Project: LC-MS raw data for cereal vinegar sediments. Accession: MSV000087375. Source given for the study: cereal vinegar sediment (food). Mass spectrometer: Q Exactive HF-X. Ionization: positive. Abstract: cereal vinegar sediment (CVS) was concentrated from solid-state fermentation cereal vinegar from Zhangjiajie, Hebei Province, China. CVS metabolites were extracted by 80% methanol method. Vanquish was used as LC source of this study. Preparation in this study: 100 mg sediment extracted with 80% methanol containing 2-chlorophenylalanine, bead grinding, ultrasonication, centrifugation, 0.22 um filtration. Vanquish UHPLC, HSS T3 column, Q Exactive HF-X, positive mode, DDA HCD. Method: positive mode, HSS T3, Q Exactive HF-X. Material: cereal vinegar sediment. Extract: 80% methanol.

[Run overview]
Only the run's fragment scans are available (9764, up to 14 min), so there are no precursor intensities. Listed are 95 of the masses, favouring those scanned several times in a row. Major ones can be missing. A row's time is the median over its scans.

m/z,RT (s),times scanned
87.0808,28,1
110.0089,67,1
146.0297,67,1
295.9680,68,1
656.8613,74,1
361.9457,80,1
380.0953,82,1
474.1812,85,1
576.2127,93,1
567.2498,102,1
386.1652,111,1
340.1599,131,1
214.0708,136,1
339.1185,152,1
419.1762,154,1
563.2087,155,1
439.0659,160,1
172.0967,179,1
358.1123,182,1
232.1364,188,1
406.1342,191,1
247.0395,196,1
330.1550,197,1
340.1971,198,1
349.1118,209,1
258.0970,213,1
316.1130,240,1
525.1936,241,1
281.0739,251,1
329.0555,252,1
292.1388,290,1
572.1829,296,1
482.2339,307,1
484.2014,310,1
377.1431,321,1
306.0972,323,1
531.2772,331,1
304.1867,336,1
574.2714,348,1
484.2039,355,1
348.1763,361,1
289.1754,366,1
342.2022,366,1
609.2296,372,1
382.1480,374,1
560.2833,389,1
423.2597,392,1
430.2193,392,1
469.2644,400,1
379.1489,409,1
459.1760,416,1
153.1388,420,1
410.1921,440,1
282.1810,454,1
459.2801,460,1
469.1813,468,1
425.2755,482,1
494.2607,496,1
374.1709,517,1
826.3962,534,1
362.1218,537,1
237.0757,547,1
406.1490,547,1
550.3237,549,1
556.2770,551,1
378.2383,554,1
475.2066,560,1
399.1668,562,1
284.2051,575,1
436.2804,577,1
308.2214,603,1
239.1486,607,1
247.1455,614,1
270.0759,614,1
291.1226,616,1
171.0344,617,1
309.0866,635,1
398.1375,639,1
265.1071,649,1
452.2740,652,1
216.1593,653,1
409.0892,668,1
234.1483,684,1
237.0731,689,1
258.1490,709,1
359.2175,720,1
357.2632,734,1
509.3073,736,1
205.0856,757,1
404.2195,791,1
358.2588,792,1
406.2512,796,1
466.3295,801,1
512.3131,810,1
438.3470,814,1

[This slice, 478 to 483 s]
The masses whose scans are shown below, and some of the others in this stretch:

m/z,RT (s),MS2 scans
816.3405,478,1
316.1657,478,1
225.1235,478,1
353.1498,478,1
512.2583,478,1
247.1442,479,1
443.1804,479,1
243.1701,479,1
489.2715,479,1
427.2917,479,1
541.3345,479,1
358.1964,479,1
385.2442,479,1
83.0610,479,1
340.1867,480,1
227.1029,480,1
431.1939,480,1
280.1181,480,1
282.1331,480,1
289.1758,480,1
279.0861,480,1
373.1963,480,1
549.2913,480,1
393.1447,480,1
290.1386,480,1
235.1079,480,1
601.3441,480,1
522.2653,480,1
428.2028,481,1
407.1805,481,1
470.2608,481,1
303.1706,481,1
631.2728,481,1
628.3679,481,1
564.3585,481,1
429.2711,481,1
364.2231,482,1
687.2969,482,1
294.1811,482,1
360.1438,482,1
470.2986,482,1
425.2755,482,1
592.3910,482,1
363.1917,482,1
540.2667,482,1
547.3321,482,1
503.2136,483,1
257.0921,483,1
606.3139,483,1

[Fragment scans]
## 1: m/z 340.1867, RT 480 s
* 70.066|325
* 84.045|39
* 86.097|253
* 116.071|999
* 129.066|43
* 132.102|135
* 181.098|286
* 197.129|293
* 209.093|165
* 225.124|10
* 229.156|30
[M+H]+ of C16H25N3O5; a weak lead is CCC(C)C(NC(=O)C1CCC(=O)N1)C(=O)N1CCCC1C(=O)O or something close to it.
Assigned peaks:
209.093 C10H13N2O3+
197.129 C10H17N2O2+
181.098 C9H13N2O2+
132.102 C6H14NO2+
129.066 C5H9N2O2+
116.071 C5H10NO2+
86.097 C5H12N+
70.066 C4H8N+

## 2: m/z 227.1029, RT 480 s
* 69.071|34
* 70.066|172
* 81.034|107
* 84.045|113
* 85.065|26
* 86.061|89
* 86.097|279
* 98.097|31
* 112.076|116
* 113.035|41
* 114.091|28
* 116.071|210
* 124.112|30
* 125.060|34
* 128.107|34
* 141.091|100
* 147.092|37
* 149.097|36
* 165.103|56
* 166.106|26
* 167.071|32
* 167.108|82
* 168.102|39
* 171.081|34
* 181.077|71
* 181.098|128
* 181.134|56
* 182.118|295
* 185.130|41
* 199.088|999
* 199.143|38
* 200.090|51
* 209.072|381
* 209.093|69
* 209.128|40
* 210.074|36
Ion formula probably C10H15N2O4+. This spectrum alone may not be enough to confirm it.

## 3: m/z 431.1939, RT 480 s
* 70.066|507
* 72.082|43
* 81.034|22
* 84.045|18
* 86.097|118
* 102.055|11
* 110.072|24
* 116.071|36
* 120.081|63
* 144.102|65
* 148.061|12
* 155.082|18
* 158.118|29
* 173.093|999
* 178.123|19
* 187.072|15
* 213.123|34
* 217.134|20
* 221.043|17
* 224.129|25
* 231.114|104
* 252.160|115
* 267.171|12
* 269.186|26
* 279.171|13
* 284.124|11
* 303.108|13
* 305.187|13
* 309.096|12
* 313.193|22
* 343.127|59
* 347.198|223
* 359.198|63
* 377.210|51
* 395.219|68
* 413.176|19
Low-mass fragments fit 173.093 C7H13N2O3+, 144.102 C7H14NO2+, 120.081 C8H10N+, 86.097 C5H12N+, 70.066 C4H8N+. Possible markers: 70.066 (proline immonium). Tentative formulas, best first: C20H32ClN2O6+, score 0.08.

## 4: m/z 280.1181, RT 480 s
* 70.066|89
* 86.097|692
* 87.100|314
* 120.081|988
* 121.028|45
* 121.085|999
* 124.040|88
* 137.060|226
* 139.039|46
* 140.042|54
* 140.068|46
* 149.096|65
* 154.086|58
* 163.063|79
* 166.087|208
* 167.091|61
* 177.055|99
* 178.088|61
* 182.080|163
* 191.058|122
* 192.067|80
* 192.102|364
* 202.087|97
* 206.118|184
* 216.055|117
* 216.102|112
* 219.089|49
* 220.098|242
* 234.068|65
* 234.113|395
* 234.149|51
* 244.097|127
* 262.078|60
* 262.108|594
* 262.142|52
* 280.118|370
Ion formula probably C14H18NO5+.
Assigned peaks:
280.118 precursor
262.108 C14H16NO4+ (H2O lost)
244.097 C14H14NO3+ (2 H2O lost)
234.113 C13H16NO3+ (CH2O2 lost)
220.098 C12H14NO3+ (C2H4O2 lost)
216.102 C13H14NO2+ (CH2O2 + H2O lost)
206.118 C12H16NO2+ (C2H2O3 lost)
202.087 C12H12NO2+ (C2H6O3 lost)
192.102 C11H14NO2+ (C3H4O3 lost)
192.067 C10H10NO3+ (C4H8O2 lost)
191.058 C10H9NO3+•
178.088 C10H12NO2+
177.055 C10H9O3+
166.087 C9H12NO2+
154.086 C8H12NO2+
149.096 C10H13O+
139.039 C7H7O3+
137.060 C8H9O2+
124.040 C6H6NO2+
121.028 C7H5O2+
120.081 C8H10N+
86.097 C5H12N+
70.066 C4H8N+

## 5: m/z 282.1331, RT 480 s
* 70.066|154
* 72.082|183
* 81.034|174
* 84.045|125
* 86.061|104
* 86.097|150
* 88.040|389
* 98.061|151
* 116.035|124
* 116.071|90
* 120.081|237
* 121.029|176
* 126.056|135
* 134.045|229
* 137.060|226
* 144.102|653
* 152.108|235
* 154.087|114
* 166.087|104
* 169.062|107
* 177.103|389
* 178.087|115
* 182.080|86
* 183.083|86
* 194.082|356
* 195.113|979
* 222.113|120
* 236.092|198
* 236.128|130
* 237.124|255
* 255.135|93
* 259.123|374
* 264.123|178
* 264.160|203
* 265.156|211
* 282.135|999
Ion C14H20NO5+, likely [M+H]+ of C14H19NO5; structure open.
Assigned peaks:
282.135 precursor
236.092 C12H14NO4+ (C2H6O lost)
222.113 C12H16NO3+ (C2H4O2 lost)
194.082 C10H12NO3+ (C4H8O2 lost)
178.087 C10H12NO2+
166.087 C9H12NO2+
154.087 C8H12NO2+
152.108 C9H14NO+
144.102 C7H14NO2+
137.060 C8H9O2+
134.045 C4H8NO4+
126.056 C6H8NO2+
121.029 C7H5O2+
120.081 C8H10N+
116.071 C5H10NO2+
116.035 C4H6NO3+
98.061 C5H8NO+
88.040 C3H6NO2+
86.097 C5H12N+
86.061 C4H8NO+
84.045 C4H6NO+
81.034 C5H5O+
72.082 C4H10N+
70.066 C4H8N+

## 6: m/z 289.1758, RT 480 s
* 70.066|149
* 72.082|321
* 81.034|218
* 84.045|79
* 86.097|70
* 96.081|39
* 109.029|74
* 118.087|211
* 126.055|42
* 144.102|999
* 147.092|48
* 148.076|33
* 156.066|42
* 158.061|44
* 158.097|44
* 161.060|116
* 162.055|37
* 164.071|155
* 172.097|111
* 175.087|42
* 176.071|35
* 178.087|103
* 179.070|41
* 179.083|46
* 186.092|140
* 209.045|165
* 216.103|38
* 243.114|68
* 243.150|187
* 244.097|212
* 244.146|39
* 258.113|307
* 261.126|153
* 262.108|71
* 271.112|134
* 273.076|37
Ion C13H25N2O5+, likely [M+H]+ of C13H24N2O5; structure open. Class: Carboxylic acids and derivatives.
Assigned peaks:
186.092 C12H12NO+
178.087 C10H12NO2+
175.087 C10H11N2O+
172.097 C8H14NO3+
161.060 C10H9O2+
158.097 C11H12N+
158.061 C10H8NO+
156.066 C7H10NO3+
147.092 C9H11N2+
144.102 C7H14NO2+
126.055 C6H8NO2+
118.087 C5H12NO2+
109.029 C6H5O2+
86.097 C5H12N+
84.045 C4H6NO+
81.034 C5H5O+
72.082 C4H10N+
70.066 C4H8N+

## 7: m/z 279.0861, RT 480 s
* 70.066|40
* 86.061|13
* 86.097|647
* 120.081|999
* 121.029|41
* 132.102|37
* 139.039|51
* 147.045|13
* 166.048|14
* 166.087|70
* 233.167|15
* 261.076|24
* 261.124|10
Low-mass fragments fit 139.039 C7H7O3+, 120.081 C8H10N+, 86.097 C5H12N+. Possible markers: 120.081 (phenylalanine immonium), 86.097 (leucine or isoleucine immonium).

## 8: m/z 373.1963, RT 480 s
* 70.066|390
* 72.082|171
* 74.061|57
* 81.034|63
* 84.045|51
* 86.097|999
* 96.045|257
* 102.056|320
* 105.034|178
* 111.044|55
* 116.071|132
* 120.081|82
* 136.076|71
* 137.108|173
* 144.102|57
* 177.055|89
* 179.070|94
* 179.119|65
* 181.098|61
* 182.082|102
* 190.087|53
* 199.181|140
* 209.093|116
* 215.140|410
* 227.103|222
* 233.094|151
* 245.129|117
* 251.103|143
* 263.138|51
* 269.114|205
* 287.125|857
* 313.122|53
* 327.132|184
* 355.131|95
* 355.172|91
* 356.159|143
Ion formula probably C17H29N2O7+. Another ion of the same compound would help confirm this.
Assigned peaks:
327.132 C15H21NO7+•
287.125 C12H19N2O6+ (C5H10O lost)
269.114 C12H17N2O5+
245.129 C14H17N2O2+
227.103 C10H15N2O4+
215.140 C10H19N2O3+
209.093 C10H13N2O3+
199.181 C11H23N2O+
190.087 C11H12NO2+
182.082 C9H12NO3+
181.098 C9H13N2O2+
179.119 C10H15N2O+
177.055 C10H9O3+
144.102 C7H14NO2+
137.108 C8H13N2+
136.076 C8H10NO+
120.081 C8H10N+
116.071 C5H10NO2+
111.044 C6H7O2+
105.034 C7H5O+
102.056 C4H8NO2+
96.045 C5H6NO+
86.097 C5H12N+
84.045 C4H6NO+
81.034 C5H5O+
74.061 C3H8NO+
72.082 C4H10N+
70.066 C4H8N+

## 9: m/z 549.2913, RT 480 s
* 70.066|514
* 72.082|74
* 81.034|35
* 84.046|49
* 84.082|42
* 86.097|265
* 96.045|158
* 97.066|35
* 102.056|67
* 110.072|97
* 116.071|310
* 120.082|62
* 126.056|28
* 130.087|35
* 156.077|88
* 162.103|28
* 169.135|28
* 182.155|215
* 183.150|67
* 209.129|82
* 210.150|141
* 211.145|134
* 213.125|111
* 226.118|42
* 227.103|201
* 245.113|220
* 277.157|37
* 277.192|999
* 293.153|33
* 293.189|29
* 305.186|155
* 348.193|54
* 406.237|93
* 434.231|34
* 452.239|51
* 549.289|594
Low-mass fragments fit 120.082 C8H10N+, 116.071 C5H10NO2+, 110.072 C5H8N3+, 102.056 C4H8NO2+, 86.097 C5H12N+, 70.066 C4H8N+. Possible markers: 86.097 (leucine or isoleucine immonium), 70.066 (proline immonium).

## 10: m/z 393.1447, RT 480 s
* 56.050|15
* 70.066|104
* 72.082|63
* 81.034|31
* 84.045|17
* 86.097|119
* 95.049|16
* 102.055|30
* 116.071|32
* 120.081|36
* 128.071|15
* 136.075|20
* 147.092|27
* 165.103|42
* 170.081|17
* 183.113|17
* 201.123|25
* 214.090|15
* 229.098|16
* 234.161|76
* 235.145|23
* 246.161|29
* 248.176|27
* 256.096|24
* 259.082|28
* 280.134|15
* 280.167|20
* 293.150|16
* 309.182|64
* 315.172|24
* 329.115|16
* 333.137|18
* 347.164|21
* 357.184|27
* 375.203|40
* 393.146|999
Low-mass fragments fit 165.103 C9H13N2O+, 128.071 C6H10NO2+, 120.081 C8H10N+, 116.071 C5H10NO2+, 102.055 C4H8NO2+, 95.049 C6H7O+, 86.097 C5H12N+, 84.045 C4H6NO+, 81.034 C5H5O+, 72.082 C4H10N+, 70.066 C4H8N+, 56.050 C3H6N+. Possible markers: 120.081 (phenylalanine immonium), 86.097 (leucine or isoleucine immonium), 70.066 (proline immonium).

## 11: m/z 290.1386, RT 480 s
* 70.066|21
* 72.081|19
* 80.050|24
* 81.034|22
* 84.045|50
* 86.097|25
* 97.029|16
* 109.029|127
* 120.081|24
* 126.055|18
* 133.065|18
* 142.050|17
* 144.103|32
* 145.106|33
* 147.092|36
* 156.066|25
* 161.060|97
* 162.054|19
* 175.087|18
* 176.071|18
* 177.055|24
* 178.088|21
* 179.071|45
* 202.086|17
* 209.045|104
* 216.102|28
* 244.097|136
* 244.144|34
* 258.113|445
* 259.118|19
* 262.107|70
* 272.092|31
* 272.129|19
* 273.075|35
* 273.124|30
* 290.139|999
Composition C16H20NO4+; not identified further.
Assigned peaks:
290.139 precursor
272.129 C16H18NO3+ (H2O lost)
258.113 C15H16NO3+ (CH4O lost)
244.097 C14H14NO3+ (C2H6O lost)
179.071 C10H11O3+
178.088 C10H12NO2+
177.055 C10H9O3+
176.071 C10H10NO2+
161.060 C10H9O2+
156.066 C7H10NO3+
144.103 C7H14NO2+
133.065 C9H9O+
126.055 C6H8NO2+
120.081 C8H10N+
109.029 C6H5O2+
86.097 C5H12N+
84.045 C4H6NO+
81.034 C5H5O+
80.050 C5H6N+
72.081 C4H10N+
70.066 C4H8N+

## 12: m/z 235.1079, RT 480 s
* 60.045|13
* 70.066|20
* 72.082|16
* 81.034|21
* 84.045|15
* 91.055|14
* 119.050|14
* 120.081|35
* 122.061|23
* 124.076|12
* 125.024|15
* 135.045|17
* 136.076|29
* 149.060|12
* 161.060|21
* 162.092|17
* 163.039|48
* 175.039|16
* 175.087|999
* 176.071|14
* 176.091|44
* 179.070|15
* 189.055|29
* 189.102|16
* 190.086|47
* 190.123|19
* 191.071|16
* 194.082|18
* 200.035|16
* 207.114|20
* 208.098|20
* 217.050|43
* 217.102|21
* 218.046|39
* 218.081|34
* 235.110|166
Ion C12H15N2O3+, likely [M+H]+ of C12H14N2O3; structure open.
Assigned peaks:
235.110 precursor
190.086 C11H12NO2+ (CH3NO lost)
175.087 C10H11N2O+ (C2H4O2 lost)
163.039 C9H7O3+ (C3H8N2 lost)

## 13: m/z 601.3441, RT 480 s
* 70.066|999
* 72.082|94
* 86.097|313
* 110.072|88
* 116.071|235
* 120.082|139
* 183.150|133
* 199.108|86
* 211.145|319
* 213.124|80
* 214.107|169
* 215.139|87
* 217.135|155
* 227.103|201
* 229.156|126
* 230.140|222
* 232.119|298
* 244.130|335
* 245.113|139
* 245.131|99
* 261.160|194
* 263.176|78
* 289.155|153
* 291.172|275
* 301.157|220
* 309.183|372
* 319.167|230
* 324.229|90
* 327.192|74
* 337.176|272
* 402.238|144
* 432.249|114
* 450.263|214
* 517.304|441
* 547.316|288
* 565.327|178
Precursor loses 2 H2O to 565.327, 3 H2O to 547.316. Low-mass fragments fit 120.082 C8H10N+, 116.071 C5H10NO2+, 110.072 C5H8N3+, 86.097 C5H12N+, 72.082 C4H10N+, 70.066 C4H8N+. Possible markers: 86.097 (leucine or isoleucine immonium), 70.066 (proline immonium). Tentative formulas, best first: C28H49N4O10+, score 0.20.

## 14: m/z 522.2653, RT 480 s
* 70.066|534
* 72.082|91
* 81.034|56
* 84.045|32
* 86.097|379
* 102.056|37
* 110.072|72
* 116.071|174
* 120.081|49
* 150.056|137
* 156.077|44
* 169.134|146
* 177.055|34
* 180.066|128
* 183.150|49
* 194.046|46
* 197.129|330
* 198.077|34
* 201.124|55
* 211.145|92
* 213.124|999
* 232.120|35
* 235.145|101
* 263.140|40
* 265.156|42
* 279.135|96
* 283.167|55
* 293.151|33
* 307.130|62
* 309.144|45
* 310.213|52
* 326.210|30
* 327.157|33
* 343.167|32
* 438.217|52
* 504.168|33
Low-mass fragments fit 169.134 C9H17N2O+, 116.071 C5H10NO2+, 110.072 C5H8N3+, 86.097 C5H12N+, 81.034 C5H5O+, 72.082 C4H10N+, 70.066 C4H8N+. Possible markers: 86.097 (leucine or isoleucine immonium), 70.066 (proline immonium). Tentative formulas, best first: C22H40N3O11+, score 0.29.

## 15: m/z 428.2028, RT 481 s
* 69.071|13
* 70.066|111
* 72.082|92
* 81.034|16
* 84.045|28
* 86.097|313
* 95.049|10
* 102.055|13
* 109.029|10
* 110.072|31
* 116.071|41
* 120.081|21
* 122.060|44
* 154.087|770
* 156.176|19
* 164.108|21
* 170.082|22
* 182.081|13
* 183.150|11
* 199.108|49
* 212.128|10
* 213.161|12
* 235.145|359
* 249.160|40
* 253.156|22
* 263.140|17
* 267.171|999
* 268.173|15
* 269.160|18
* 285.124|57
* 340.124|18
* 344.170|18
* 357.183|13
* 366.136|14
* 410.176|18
Low-mass fragments fit 154.087 C8H12NO2+, 86.097 C5H12N+, 72.082 C4H10N+, 70.066 C4H8N+. Possible markers: 86.097 (leucine or isoleucine immonium). Tentative formulas, best first: C19H30N3O8+, score 0.45.

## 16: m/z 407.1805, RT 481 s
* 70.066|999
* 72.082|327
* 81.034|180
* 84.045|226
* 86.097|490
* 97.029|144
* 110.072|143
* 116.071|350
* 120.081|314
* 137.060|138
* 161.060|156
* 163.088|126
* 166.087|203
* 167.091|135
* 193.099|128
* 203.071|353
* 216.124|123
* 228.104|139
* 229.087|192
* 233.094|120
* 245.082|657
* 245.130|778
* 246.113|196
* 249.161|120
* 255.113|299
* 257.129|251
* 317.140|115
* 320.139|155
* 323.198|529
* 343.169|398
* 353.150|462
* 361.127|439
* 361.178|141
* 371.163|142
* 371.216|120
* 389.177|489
Precursor loses CH2O2 to 361.178, 3 H2O to 353.150, C6H10O5 to 245.130. Tentative formulas, best first: C20H27N2O7+, score 0.78. Top candidate: [M+H]+ of C20H26N2O7. Assuming C20H27N2O7+: peaks explained: 371.163 C20H23N2O5+, 361.178 C19H25N2O5+, 353.150 C20H21N2O4+, 323.198 C17H27N2O4+, 317.140 C18H21O5+, 257.129 C15H17N2O2+, 249.161 C14H21N2O2+, 246.113 C14H16NO3+, 245.130 C14H17N2O2+, 245.082 C14H13O4+, 233.094 C12H13N2O3+, 229.087 C14H13O3+, 228.104 C14H14NO2+, 216.124 C10H18NO4+, 203.071 C12H11O3+, 193.099 C10H13N2O2+, 166.087 C9H12NO2+, 163.088 C9H11N2O+, 161.060 C10H9O2+, 137.060 C8H9O2+, 120.081 C8H10N+, 116.071 C5H10NO2+, 97.029 C5H5O2+, 86.097 C5H12N+, 84.045 C4H6NO+, 81.034 C5H5O+, 72.082 C4H10N+, 70.066 C4H8N+.

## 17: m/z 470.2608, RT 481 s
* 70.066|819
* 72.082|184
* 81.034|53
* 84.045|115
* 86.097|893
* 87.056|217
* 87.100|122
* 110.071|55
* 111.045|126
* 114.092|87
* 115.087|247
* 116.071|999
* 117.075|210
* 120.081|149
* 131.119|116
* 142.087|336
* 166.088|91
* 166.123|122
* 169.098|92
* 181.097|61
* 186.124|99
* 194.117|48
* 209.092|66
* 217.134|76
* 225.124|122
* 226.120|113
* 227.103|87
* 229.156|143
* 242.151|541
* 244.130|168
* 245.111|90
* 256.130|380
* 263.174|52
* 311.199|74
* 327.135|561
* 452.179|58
Ion formula probably C20H40NO11+. This spectrum alone may not be enough to confirm it.
Assigned peaks:
166.123 C10H16NO+
166.088 C9H12NO2+
111.045 C6H7O2+
81.034 C5H5O+

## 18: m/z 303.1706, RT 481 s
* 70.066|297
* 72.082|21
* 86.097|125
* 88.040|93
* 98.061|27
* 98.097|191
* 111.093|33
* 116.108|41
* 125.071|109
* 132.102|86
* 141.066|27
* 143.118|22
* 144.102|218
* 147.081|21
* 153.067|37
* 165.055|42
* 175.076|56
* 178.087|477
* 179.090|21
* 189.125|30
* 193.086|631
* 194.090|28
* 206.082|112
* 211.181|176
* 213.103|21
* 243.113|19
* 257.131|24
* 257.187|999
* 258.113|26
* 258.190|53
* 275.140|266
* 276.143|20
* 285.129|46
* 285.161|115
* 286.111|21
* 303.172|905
Composition C17H23N2O3+; not identified further. Another ion of the same compound would help confirm this.
Assigned peaks:
303.172 precursor
285.161 C17H21N2O2+ (H2O lost)
275.140 C15H19N2O3+ (C2H4 lost)
206.082 C11H12NO3+ (C6H11N lost)
193.086 C11H13O3+
178.087 C10H12NO2+
175.076 C11H11O2+
165.055 C9H9O3+
144.102 C7H14NO2+
132.102 C6H14NO2+
125.071 C6H9N2O+
116.108 C6H14NO+
98.097 C6H12N+
88.040 C3H6NO2+
86.097 C5H12N+
70.066 C4H8N+

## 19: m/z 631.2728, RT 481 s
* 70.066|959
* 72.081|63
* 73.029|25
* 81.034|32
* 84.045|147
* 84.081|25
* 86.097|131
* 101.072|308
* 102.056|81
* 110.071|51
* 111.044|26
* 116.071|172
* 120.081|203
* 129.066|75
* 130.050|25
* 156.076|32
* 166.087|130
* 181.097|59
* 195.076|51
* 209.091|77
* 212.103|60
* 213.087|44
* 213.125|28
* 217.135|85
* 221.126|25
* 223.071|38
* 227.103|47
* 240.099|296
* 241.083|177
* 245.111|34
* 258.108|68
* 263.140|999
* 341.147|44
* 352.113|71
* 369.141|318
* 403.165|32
Low-mass fragments fit 129.066 C5H9N2O2+, 120.081 C8H10N+, 116.071 C5H10NO2+, 110.071 C5H8N3+, 102.056 C4H8NO2+, 101.072 C4H9N2O+, 86.097 C5H12N+, 84.045 C4H6NO+, 72.081 C4H10N+, 70.066 C4H8N+. Possible markers: 120.081 (phenylalanine immonium), 70.066 (proline immonium).

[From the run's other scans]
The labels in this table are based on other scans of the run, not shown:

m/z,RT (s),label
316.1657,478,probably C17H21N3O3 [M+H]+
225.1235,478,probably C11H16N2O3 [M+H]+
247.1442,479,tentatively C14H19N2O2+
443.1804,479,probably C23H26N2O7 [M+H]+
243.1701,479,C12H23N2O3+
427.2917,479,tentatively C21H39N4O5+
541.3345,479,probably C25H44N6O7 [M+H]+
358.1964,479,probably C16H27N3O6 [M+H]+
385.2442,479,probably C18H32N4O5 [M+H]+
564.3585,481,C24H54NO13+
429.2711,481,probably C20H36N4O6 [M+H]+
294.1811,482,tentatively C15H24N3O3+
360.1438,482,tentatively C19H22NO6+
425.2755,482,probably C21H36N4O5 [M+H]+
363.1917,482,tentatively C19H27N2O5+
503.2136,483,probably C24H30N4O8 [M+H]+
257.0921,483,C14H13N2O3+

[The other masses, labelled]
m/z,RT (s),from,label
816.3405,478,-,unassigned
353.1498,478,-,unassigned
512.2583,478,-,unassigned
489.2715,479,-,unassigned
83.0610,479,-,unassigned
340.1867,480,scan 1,"tentatively CCC(C)C(NC(=O)C1CCC(=O)N1)C(=O)N1CCCC1C(=O)O or an isomer, C16H25N3O5 [M+H]+"
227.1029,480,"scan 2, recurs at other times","tentatively C10H15N2O4+ (perhaps background, or a peak's tail)"
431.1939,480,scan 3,unassigned
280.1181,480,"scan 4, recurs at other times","tentatively C14H18NO5+ (perhaps background, or a peak's tail)"
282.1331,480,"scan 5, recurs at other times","probably C14H19NO5 [M+H]+ (perhaps background, or a peak's tail)"
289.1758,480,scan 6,probably C13H24N2O5 [M+H]+
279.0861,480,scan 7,unassigned
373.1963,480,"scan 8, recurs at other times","tentatively C17H29N2O7+ (perhaps background, or a peak's tail)"
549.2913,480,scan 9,unassigned
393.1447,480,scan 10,unassigned
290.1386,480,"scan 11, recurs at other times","C16H20NO4+ (perhaps background, or a peak's tail)"
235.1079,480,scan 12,probably C12H14N2O3 [M+H]+
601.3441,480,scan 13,unassigned
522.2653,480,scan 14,unassigned
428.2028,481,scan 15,unassigned
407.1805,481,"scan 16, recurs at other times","unassigned (perhaps background, or a peak's tail)"
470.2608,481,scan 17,tentatively C20H40NO11+
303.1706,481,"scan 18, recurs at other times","probably C17H23N2O3+ (perhaps background, or a peak's tail)"
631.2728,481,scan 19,unassigned
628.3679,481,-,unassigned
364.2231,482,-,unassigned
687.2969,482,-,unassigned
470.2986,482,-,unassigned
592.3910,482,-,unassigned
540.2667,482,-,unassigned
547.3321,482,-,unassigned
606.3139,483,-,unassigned